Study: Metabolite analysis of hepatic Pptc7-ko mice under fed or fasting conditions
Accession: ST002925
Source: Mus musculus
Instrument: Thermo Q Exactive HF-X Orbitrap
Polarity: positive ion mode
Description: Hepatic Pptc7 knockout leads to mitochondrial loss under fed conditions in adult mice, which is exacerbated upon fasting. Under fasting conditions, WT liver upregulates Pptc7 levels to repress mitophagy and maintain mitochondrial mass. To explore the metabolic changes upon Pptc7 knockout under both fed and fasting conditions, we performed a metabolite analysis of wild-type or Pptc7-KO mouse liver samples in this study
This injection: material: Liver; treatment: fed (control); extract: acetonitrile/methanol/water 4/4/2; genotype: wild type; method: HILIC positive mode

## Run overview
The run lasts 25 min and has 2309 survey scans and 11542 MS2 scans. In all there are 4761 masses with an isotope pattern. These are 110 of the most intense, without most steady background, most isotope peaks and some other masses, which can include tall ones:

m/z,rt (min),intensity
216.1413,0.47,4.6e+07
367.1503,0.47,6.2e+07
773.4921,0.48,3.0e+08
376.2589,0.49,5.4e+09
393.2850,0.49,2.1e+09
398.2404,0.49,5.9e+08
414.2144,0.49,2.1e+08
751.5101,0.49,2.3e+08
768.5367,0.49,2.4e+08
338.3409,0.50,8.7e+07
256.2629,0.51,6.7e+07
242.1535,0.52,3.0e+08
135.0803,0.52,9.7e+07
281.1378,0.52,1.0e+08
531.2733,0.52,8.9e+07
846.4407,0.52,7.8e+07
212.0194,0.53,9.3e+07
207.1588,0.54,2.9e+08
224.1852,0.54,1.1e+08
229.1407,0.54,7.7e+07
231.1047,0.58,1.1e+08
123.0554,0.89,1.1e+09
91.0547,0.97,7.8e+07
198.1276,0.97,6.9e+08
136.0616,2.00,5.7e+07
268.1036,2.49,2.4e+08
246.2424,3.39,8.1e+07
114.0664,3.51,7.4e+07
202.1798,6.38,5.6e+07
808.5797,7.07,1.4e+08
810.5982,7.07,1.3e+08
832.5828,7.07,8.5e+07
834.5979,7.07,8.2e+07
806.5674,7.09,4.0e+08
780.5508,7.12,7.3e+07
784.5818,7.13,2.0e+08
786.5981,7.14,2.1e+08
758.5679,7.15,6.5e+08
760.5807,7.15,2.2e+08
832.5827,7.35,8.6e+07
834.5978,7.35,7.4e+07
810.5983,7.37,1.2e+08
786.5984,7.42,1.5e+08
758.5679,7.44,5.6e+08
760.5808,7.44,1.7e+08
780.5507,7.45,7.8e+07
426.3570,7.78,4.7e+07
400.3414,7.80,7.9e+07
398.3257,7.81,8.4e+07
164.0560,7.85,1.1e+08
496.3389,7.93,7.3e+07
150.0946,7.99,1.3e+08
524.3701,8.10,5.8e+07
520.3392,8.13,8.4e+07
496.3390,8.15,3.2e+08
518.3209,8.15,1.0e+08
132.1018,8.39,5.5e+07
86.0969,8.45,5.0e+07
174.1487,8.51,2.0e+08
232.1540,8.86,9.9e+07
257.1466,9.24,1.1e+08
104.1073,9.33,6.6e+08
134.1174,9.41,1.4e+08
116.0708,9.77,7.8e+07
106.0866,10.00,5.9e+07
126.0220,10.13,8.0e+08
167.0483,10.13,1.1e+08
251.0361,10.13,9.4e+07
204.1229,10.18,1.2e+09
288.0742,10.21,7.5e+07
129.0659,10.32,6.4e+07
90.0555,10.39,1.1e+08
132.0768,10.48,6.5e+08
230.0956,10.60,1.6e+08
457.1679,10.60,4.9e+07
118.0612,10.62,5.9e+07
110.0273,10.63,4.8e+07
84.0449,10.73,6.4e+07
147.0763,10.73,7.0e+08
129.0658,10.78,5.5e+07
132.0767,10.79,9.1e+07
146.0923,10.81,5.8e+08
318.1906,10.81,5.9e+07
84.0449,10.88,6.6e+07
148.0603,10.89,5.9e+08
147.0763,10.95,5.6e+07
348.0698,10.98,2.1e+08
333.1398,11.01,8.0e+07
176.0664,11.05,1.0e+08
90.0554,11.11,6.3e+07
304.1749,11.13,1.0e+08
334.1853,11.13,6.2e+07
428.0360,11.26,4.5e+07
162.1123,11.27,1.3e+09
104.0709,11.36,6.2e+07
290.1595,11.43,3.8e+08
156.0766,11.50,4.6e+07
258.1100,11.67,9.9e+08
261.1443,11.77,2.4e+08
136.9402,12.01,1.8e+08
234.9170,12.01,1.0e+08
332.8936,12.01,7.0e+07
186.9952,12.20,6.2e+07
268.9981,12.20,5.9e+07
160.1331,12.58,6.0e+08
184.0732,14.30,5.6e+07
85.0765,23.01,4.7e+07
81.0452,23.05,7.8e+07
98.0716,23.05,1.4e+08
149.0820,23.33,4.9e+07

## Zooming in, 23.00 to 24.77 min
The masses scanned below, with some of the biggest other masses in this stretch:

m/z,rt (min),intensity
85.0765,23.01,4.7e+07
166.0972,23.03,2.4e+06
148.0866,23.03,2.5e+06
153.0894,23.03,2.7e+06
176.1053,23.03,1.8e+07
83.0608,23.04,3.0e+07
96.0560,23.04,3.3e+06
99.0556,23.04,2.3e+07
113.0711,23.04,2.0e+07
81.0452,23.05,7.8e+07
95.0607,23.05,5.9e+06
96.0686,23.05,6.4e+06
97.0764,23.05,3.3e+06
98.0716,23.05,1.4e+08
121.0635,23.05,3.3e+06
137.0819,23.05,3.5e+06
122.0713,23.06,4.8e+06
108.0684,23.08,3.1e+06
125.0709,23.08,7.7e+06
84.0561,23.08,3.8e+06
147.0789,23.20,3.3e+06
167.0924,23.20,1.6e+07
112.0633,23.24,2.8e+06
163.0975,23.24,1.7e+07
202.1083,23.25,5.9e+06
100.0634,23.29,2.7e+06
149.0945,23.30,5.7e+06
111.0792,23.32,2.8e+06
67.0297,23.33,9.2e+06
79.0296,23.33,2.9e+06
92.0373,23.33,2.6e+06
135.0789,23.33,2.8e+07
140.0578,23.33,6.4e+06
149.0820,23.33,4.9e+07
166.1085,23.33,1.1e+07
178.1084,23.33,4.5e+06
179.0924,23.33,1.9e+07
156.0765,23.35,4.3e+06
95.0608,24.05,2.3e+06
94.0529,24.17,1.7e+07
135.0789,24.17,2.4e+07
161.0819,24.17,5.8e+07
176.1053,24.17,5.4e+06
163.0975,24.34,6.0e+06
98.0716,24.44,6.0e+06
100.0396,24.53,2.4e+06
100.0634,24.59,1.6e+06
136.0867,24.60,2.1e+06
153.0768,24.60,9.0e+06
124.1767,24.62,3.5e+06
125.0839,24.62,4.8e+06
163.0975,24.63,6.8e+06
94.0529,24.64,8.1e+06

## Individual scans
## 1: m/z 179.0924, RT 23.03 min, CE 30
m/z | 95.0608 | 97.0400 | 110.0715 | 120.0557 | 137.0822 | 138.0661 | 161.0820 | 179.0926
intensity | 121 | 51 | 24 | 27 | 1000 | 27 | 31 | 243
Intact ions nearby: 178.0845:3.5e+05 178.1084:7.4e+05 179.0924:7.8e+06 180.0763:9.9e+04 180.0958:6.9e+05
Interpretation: The ion is C8H11N4O+. Confidence 1.00.
Assigned peaks: 95.0608 = C5H7N2+ loss of C3H4N2O; 97.0400 = C4H5N2O+ loss of C4H6N2; 137.0822 = C6H9N4+ loss of C2H2O; 179.0926 = C8H11N4O+ precursor

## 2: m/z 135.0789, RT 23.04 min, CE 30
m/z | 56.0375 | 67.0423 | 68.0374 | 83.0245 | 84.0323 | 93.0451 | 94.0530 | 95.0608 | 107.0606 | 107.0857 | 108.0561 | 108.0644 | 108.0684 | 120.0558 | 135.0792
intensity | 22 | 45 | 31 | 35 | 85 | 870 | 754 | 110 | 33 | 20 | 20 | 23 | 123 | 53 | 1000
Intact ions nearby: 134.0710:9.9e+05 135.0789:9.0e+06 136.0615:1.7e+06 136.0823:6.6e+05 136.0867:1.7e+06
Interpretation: Losses from the precursor: HCN to 108.0684. By mass alone: 120.0558 C6H6N3+, 95.0608 C5H7N2+, 93.0451 C5H5N2+.

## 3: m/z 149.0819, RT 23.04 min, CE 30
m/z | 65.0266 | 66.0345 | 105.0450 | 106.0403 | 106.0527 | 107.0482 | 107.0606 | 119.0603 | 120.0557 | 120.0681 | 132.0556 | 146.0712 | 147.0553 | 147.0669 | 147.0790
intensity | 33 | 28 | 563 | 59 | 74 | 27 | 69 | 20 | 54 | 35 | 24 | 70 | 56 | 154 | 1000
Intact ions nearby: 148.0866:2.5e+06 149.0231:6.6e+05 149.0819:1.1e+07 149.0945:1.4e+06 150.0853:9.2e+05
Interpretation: C7H9N4+; most likely C7H8N4 as [M+H]+. No structure assigned. Much of the strong signal is not assigned to this ion.

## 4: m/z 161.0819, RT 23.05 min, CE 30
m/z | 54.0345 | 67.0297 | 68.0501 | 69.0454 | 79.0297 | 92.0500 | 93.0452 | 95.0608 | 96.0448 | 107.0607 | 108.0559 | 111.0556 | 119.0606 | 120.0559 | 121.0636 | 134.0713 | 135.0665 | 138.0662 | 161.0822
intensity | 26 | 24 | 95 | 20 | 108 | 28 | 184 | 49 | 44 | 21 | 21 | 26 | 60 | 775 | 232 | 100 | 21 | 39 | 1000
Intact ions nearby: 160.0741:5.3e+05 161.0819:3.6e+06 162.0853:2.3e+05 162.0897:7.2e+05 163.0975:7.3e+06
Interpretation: The ion is C8H9N4+. Confidence 1.00.
Assigned peaks: 68.0501 = C4H6N+ loss of C4H3N3; 79.0297 = C4H3N2+ loss of C4H6N2; 93.0452 = C5H5N2+ loss of C3H4N2; 95.0608 = C5H7N2+ loss of C3H2N2; 119.0606 = C7H7N2+ loss of CH2N2; 120.0559 = C6H6N3+ loss of C2H3N; 121.0636 = C6H7N3+•; 134.0713 = C7H8N3+ loss of HCN; 161.0822 = C8H9N4+ precursor

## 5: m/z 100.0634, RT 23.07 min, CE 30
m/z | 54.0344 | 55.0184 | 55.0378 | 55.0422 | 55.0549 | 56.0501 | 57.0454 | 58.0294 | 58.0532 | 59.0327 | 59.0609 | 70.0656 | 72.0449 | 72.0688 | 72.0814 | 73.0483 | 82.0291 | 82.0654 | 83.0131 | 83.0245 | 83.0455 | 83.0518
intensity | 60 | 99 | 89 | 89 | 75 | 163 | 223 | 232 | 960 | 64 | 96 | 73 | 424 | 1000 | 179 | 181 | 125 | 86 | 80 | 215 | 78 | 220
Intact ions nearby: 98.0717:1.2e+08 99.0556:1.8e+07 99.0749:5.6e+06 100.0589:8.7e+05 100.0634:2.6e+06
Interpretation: Losses from the precursor: CO to 72.0688, C2H2O to 58.0532. By mass alone: 72.0449 C3H6NO+, 70.0656 C4H8N+.

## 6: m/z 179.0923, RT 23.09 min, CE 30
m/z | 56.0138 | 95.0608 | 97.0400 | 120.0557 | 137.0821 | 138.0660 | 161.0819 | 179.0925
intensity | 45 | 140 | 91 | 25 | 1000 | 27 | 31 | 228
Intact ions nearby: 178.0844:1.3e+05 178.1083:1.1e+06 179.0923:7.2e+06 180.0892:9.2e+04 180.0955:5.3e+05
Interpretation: The ion is C8H11N4O+. Confidence 1.00.
Assigned peaks: 56.0138 = C2H2NO+; 95.0608 = C5H7N2+ loss of C3H4N2O; 97.0400 = C4H5N2O+ loss of C4H6N2; 137.0821 = C6H9N4+ loss of C2H2O; 179.0925 = C8H11N4O+ precursor

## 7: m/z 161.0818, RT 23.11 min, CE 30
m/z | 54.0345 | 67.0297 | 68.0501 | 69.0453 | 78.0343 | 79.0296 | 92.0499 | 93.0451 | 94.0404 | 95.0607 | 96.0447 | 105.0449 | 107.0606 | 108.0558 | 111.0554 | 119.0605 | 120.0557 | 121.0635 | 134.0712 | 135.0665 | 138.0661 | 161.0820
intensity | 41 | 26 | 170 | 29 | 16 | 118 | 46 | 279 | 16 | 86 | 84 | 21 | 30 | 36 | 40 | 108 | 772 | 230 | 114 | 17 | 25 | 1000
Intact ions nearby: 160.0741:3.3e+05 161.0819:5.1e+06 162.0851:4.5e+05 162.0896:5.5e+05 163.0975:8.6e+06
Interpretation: The ion is C8H9N4+. Confidence 1.00.
Assigned peaks: 54.0345 = C3H4N+; 68.0501 = C4H6N+ loss of C4H3N3; 79.0296 = C4H3N2+ loss of C4H6N2; 92.0499 = C6H6N+ loss of C2H3N3; 93.0451 = C5H5N2+ loss of C3H4N2; 95.0607 = C5H7N2+ loss of C3H2N2; 108.0558 = C5H6N3+ loss of C3H3N; 119.0605 = C7H7N2+ loss of CH2N2; 120.0557 = C6H6N3+ loss of C2H3N; 121.0635 = C6H7N3+•; 134.0712 = C7H8N3+ loss of HCN; 161.0820 = C8H9N4+ precursor

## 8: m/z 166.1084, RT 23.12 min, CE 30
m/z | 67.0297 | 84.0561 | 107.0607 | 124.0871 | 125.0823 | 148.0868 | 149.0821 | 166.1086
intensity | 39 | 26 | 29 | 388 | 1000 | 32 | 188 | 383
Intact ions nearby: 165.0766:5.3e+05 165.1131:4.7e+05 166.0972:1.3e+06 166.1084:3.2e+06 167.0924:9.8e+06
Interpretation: Appears at about the same time as scan 3, and the two masses fit one molecule, C7H8N4, as [M+H]+ there and [M+NH4]+ here. That would make the ion C7H12N5+.
Assigned peaks: 124.0871 = C6H10N3+ loss of CH2N2; 125.0823 = C5H9N4+ loss of C2H3N; 149.0821 = C7H9N4+ loss of NH3; 166.1086 = C7H12N5+ precursor

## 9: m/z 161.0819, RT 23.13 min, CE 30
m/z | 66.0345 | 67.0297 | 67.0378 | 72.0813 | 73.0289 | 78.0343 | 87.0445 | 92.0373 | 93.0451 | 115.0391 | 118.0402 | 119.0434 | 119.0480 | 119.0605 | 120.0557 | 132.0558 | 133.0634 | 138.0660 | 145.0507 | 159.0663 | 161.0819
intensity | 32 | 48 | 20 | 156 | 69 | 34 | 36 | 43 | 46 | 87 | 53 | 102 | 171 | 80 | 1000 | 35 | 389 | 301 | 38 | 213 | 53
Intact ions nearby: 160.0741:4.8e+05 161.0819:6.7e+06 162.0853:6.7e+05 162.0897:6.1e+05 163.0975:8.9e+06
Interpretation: The ion is C8H9N4+. Confidence 0.98.
Assigned peaks: 67.0297 = C3H3N2+ loss of C5H6N2; 93.0451 = C5H5N2+ loss of C3H4N2; 118.0402 = C6H4N3+ loss of C2H5N; 119.0480 = C6H5N3+•; 119.0605 = C7H7N2+ loss of CH2N2; 120.0557 = C6H6N3+ loss of C2H3N; 133.0634 = C7H7N3+•; 161.0819 = C8H9N4+ precursor

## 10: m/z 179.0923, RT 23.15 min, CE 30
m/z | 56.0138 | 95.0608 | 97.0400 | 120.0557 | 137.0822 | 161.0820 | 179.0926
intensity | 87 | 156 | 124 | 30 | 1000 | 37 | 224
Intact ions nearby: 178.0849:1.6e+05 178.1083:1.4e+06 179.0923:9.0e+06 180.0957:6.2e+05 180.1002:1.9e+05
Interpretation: The ion is C8H11N4O+. Confidence 1.00.
Assigned peaks: 56.0138 = C2H2NO+; 95.0608 = C5H7N2+ loss of C3H4N2O; 97.0400 = C4H5N2O+ loss of C4H6N2; 137.0822 = C6H9N4+ loss of C2H2O; 179.0926 = C8H11N4O+ precursor

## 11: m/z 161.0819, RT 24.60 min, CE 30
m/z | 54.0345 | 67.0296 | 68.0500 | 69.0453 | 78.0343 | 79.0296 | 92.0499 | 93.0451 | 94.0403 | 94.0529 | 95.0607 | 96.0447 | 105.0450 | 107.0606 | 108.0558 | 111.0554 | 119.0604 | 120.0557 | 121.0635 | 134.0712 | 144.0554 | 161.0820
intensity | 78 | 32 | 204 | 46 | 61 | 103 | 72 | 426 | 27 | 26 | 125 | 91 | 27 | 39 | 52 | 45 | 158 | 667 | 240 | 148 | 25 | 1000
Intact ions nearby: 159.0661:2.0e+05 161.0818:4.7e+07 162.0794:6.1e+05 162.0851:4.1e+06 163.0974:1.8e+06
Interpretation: The ion is C8H9N4+. Confidence 1.00.
Assigned peaks: 54.0345 = C3H4N+; 67.0296 = C3H3N2+ loss of C5H6N2; 68.0500 = C4H6N+ loss of C4H3N3; 69.0453 = C3H5N2+ loss of C5H4N2; 78.0343 = C5H4N+ loss of C3H5N3; 79.0296 = C4H3N2+ loss of C4H6N2; 92.0499 = C6H6N+ loss of C2H3N3; 93.0451 = C5H5N2+ loss of C3H4N2; 94.0403 = C4H4N3+ loss of C4H5N; 95.0607 = C5H7N2+ loss of C3H2N2; 105.0450 = C6H5N2+ loss of C2H4N2; 107.0606 = C6H7N2+ loss of C2H2N2; 108.0558 = C5H6N3+ loss of C3H3N; 119.0604 = C7H7N2+ loss of CH2N2; 120.0557 = C6H6N3+ loss of C2H3N; 121.0635 = C6H7N3+•; 134.0712 = C7H8N3+ loss of HCN; 161.0820 = C8H9N4+ precursor

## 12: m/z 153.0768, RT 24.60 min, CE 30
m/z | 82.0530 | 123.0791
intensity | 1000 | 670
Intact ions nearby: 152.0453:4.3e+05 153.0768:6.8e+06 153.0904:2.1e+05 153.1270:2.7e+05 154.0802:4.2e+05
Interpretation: C6H9N4O+; most likely C6H8N4O as [M+H]+. No structure assigned. Confidence 0.83.
Possible structures for C6H8N4O [M+H]+ (probability): 2-methyl-5-(nitrosomethyl)pyrimidin-4-amine, Cc1ncc(CN=O)c(N)n1 8%; N-(2,6-dimethylpyrimidin-4-yl)nitrous amide, Cc1cc(NN=O)nc(C)n1 4%; other 88%

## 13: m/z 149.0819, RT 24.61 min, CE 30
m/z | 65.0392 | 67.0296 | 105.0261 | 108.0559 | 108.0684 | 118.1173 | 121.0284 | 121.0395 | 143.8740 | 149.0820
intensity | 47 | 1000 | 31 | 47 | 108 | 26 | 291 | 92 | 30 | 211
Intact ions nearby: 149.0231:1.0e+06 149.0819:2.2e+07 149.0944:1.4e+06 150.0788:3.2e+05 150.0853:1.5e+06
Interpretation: The ion is C7H9N4+. Confidence 0.98.
Assigned peaks: 65.0392 = C5H5+ loss of C2H4N4; 67.0296 = C3H3N2+ loss of C4H6N2; 108.0559 = C5H6N3+ loss of C2H3N; 108.0684 = C6H8N2+•; 149.0820 = C7H9N4+ precursor
Possible structures for C7H8N4 [M+H]+ (probability): (2,6-dimethylpyrimidin-4-yl)cyanamide, Cc1cc(NC#N)nc(C)n1 40%; 5,7-dimethyl-[1,2,4]triazolo[1,5-a]pyrimidine, Cc1cc(C)n2ncnc2n1 8%; (4,6-Dimethylpyrimidin-2-yl)cyanamide, Cc1cc(C)nc(NC#N)n1 6%; other 46%

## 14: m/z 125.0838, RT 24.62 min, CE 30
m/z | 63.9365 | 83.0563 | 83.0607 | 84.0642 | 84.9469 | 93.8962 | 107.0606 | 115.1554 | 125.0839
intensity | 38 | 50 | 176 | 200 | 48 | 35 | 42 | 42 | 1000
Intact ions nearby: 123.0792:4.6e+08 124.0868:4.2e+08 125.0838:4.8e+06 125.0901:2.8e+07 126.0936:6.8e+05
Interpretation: By mass alone: 83.0607 C4H7N2+. The spectrum may be mixed.

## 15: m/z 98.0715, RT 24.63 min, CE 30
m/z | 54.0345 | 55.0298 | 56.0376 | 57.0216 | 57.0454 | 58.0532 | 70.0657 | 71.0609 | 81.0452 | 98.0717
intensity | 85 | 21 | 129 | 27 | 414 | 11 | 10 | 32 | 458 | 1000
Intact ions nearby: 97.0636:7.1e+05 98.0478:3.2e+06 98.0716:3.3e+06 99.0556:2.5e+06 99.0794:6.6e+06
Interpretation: The ion is C4H8N3+. Confidence 1.00.
Assigned peaks: 54.0345 = C3H4N+ loss of CH4N2; 55.0298 = C2H3N2+ loss of C2H5N; 57.0454 = C2H5N2+ loss of C2H3N; 71.0609 = C3H7N2+ loss of HCN; 81.0452 = C4H5N2+ loss of NH3; 98.0717 = C4H8N3+ precursor

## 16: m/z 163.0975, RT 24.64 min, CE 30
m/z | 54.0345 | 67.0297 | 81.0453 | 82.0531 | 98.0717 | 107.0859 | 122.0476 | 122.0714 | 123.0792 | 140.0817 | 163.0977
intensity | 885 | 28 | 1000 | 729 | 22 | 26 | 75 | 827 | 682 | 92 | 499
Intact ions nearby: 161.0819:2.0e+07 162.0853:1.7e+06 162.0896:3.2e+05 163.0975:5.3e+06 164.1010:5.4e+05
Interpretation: The ion is C8H11N4+. Confidence 1.00.
Assigned peaks: 54.0345 = C3H4N+; 81.0453 = C4H5N2+ loss of C4H6N2; 122.0714 = C6H8N3+ loss of C2H3N; 123.0792 = C6H9N3+•; 163.0977 = C8H11N4+ precursor

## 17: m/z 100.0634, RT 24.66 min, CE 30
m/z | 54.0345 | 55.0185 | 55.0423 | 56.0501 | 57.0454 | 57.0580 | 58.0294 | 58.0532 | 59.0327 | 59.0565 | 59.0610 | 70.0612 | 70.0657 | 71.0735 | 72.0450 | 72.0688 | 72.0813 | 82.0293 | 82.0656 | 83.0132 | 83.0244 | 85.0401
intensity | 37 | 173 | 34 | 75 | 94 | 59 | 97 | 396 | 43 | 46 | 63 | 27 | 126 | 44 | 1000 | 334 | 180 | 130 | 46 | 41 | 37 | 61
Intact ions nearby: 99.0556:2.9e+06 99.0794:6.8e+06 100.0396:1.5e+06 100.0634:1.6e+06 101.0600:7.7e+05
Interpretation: Losses from the precursor: CO to 72.0688, C2H2O to 58.0532. By mass alone: 85.0401 C3H5N2O+. The spectrum may be mixed.

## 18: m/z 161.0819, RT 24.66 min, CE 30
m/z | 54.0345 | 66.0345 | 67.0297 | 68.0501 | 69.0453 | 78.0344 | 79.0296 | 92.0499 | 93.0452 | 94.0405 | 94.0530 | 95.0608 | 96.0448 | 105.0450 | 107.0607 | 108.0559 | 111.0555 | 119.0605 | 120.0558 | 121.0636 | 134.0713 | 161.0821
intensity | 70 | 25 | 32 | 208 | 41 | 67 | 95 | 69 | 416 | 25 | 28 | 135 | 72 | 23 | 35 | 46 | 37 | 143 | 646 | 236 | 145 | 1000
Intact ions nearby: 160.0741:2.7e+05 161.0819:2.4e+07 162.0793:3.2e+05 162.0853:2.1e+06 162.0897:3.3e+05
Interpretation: The ion is C8H9N4+. Confidence 1.00.
Assigned peaks: 54.0345 = C3H4N+; 67.0297 = C3H3N2+ loss of C5H6N2; 68.0501 = C4H6N+ loss of C4H3N3; 69.0453 = C3H5N2+ loss of C5H4N2; 78.0344 = C5H4N+ loss of C3H5N3; 79.0296 = C4H3N2+ loss of C4H6N2; 92.0499 = C6H6N+ loss of C2H3N3; 93.0452 = C5H5N2+ loss of C3H4N2; 95.0608 = C5H7N2+ loss of C3H2N2; 107.0607 = C6H7N2+ loss of C2H2N2; 108.0559 = C5H6N3+ loss of C3H3N; 119.0605 = C7H7N2+ loss of CH2N2; 120.0558 = C6H6N3+ loss of C2H3N; 121.0636 = C6H7N3+•; 134.0713 = C7H8N3+ loss of HCN; 161.0821 = C8H9N4+ precursor

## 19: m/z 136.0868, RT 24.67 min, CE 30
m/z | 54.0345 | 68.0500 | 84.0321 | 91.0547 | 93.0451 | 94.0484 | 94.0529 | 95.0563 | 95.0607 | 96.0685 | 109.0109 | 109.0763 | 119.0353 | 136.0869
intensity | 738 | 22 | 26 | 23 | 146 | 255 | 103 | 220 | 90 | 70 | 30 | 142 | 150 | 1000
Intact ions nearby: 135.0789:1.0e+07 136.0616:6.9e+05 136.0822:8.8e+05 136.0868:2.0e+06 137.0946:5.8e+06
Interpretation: The ion is C7H10N3+. Confidence 1.00.
Assigned peaks: 54.0345 = C3H4N+ loss of C4H6N2; 93.0451 = C5H5N2+ loss of C2H5N; 94.0529 = C5H6N2+•; 95.0607 = C5H7N2+ loss of C2H3N; 109.0763 = C6H9N2+ loss of HCN; 136.0869 = C7H10N3+ precursor
Possible structures for C7H9N3 [M+H]+ (probability): 3-(2-Methyl-1H-imidazol-1-yl)propanenitrile, Cc1nccn1CCC#N 11%; other 89%

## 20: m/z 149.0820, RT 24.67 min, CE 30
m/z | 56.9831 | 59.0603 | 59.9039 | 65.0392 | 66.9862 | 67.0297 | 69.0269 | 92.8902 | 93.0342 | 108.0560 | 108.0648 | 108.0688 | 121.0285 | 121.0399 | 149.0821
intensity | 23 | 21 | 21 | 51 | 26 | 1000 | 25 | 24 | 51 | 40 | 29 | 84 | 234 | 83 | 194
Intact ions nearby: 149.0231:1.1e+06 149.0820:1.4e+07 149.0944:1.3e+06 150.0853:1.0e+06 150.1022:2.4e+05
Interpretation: The ion is C7H9N4+. Confidence 0.98.
Assigned peaks: 65.0392 = C5H5+ loss of C2H4N4; 67.0297 = C3H3N2+ loss of C4H6N2; 108.0560 = C5H6N3+ loss of C2H3N; 149.0821 = C7H9N4+ precursor
Possible structures for C7H8N4 [M+H]+ (probability): (2,6-dimethylpyrimidin-4-yl)cyanamide, Cc1cc(NC#N)nc(C)n1 40%; 5,7-dimethyl-[1,2,4]triazolo[1,5-a]pyrimidine, Cc1cc(C)n2ncnc2n1 8%; (4,6-Dimethylpyrimidin-2-yl)cyanamide, Cc1cc(C)nc(NC#N)n1 6%; other 46%

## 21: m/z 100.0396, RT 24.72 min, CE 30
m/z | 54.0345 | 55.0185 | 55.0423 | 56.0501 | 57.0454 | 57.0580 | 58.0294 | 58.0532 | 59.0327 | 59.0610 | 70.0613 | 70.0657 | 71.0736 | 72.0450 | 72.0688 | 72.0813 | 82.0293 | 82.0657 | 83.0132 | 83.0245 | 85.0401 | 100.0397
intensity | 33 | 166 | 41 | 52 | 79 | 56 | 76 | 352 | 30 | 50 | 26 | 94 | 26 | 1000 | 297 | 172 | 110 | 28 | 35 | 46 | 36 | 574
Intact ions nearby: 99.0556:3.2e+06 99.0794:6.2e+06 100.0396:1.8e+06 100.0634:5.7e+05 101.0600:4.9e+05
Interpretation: Ion formula probably C4H6NO2+. Confidence 0.67.
Assigned peaks: 55.0185 = C3H3O+ loss of CH3NO; 56.0501 = C3H6N+ loss of CO2; 58.0294 = C2H4NO+ loss of C2H2O; 72.0450 = C3H6NO+ loss of CO; 82.0293 = C4H4NO+ loss of H2O; 100.0397 = C4H6NO2+ precursor
Possible structures for C4H5NO2 [M+H]+ (probability): Succinimide, O=C1CCC(=O)N1 16%; other 84%

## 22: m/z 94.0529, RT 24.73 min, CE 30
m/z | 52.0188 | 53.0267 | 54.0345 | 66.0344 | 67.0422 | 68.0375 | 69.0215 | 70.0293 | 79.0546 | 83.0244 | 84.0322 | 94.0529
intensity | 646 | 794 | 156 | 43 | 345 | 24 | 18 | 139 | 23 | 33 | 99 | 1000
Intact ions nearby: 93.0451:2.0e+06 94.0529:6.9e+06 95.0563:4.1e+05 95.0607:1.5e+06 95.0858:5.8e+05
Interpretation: Losses from the precursor: HCN to 67.0422. By mass alone: 66.0344 C4H4N+.

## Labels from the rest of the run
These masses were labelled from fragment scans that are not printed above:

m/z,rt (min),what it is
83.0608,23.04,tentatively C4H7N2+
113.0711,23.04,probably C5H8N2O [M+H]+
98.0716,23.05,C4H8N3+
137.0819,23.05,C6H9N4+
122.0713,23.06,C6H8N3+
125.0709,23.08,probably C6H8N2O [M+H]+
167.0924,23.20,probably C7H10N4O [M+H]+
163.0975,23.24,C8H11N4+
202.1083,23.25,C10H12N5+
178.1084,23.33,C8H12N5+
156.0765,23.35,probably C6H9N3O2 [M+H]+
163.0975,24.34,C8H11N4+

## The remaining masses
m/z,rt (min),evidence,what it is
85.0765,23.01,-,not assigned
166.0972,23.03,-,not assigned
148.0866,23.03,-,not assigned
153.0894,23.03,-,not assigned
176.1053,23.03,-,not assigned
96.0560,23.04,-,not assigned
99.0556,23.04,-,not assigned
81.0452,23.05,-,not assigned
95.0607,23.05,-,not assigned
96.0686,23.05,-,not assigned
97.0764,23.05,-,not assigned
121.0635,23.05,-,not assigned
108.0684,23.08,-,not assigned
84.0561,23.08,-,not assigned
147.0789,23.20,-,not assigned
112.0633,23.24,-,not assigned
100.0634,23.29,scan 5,not assigned
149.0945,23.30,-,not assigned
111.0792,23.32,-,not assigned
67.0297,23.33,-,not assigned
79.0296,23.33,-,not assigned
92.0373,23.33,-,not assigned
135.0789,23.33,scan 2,not assigned
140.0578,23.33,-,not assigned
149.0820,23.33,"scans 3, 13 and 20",probably C7H8N4 [M+H]+ (the spectrum may be mixed)
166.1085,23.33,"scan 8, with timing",probably [M+NH4]+ of the molecule that gives 149.0820 (C7H8N4)
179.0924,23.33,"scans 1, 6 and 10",C8H11N4O+
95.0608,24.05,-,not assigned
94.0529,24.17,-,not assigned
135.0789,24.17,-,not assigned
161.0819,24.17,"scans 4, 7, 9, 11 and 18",C8H9N4+
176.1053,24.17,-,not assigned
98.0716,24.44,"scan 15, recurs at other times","C4H8N3+ (perhaps background, or a peak's tail)"
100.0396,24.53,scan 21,tentatively C4H6NO2+
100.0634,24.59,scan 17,not assigned
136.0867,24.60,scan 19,C7H10N3+
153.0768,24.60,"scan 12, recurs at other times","probably C6H8N4O [M+H]+ (perhaps background, or a peak's tail)"
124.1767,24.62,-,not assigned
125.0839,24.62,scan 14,not assigned
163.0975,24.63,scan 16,C8H11N4+
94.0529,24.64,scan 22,not assigned

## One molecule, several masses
- At 23.33 min, 2 masses probably come from one molecule, C7H8N4: 149.0820 [M+H]+ and 166.1085 [M+NH4]+.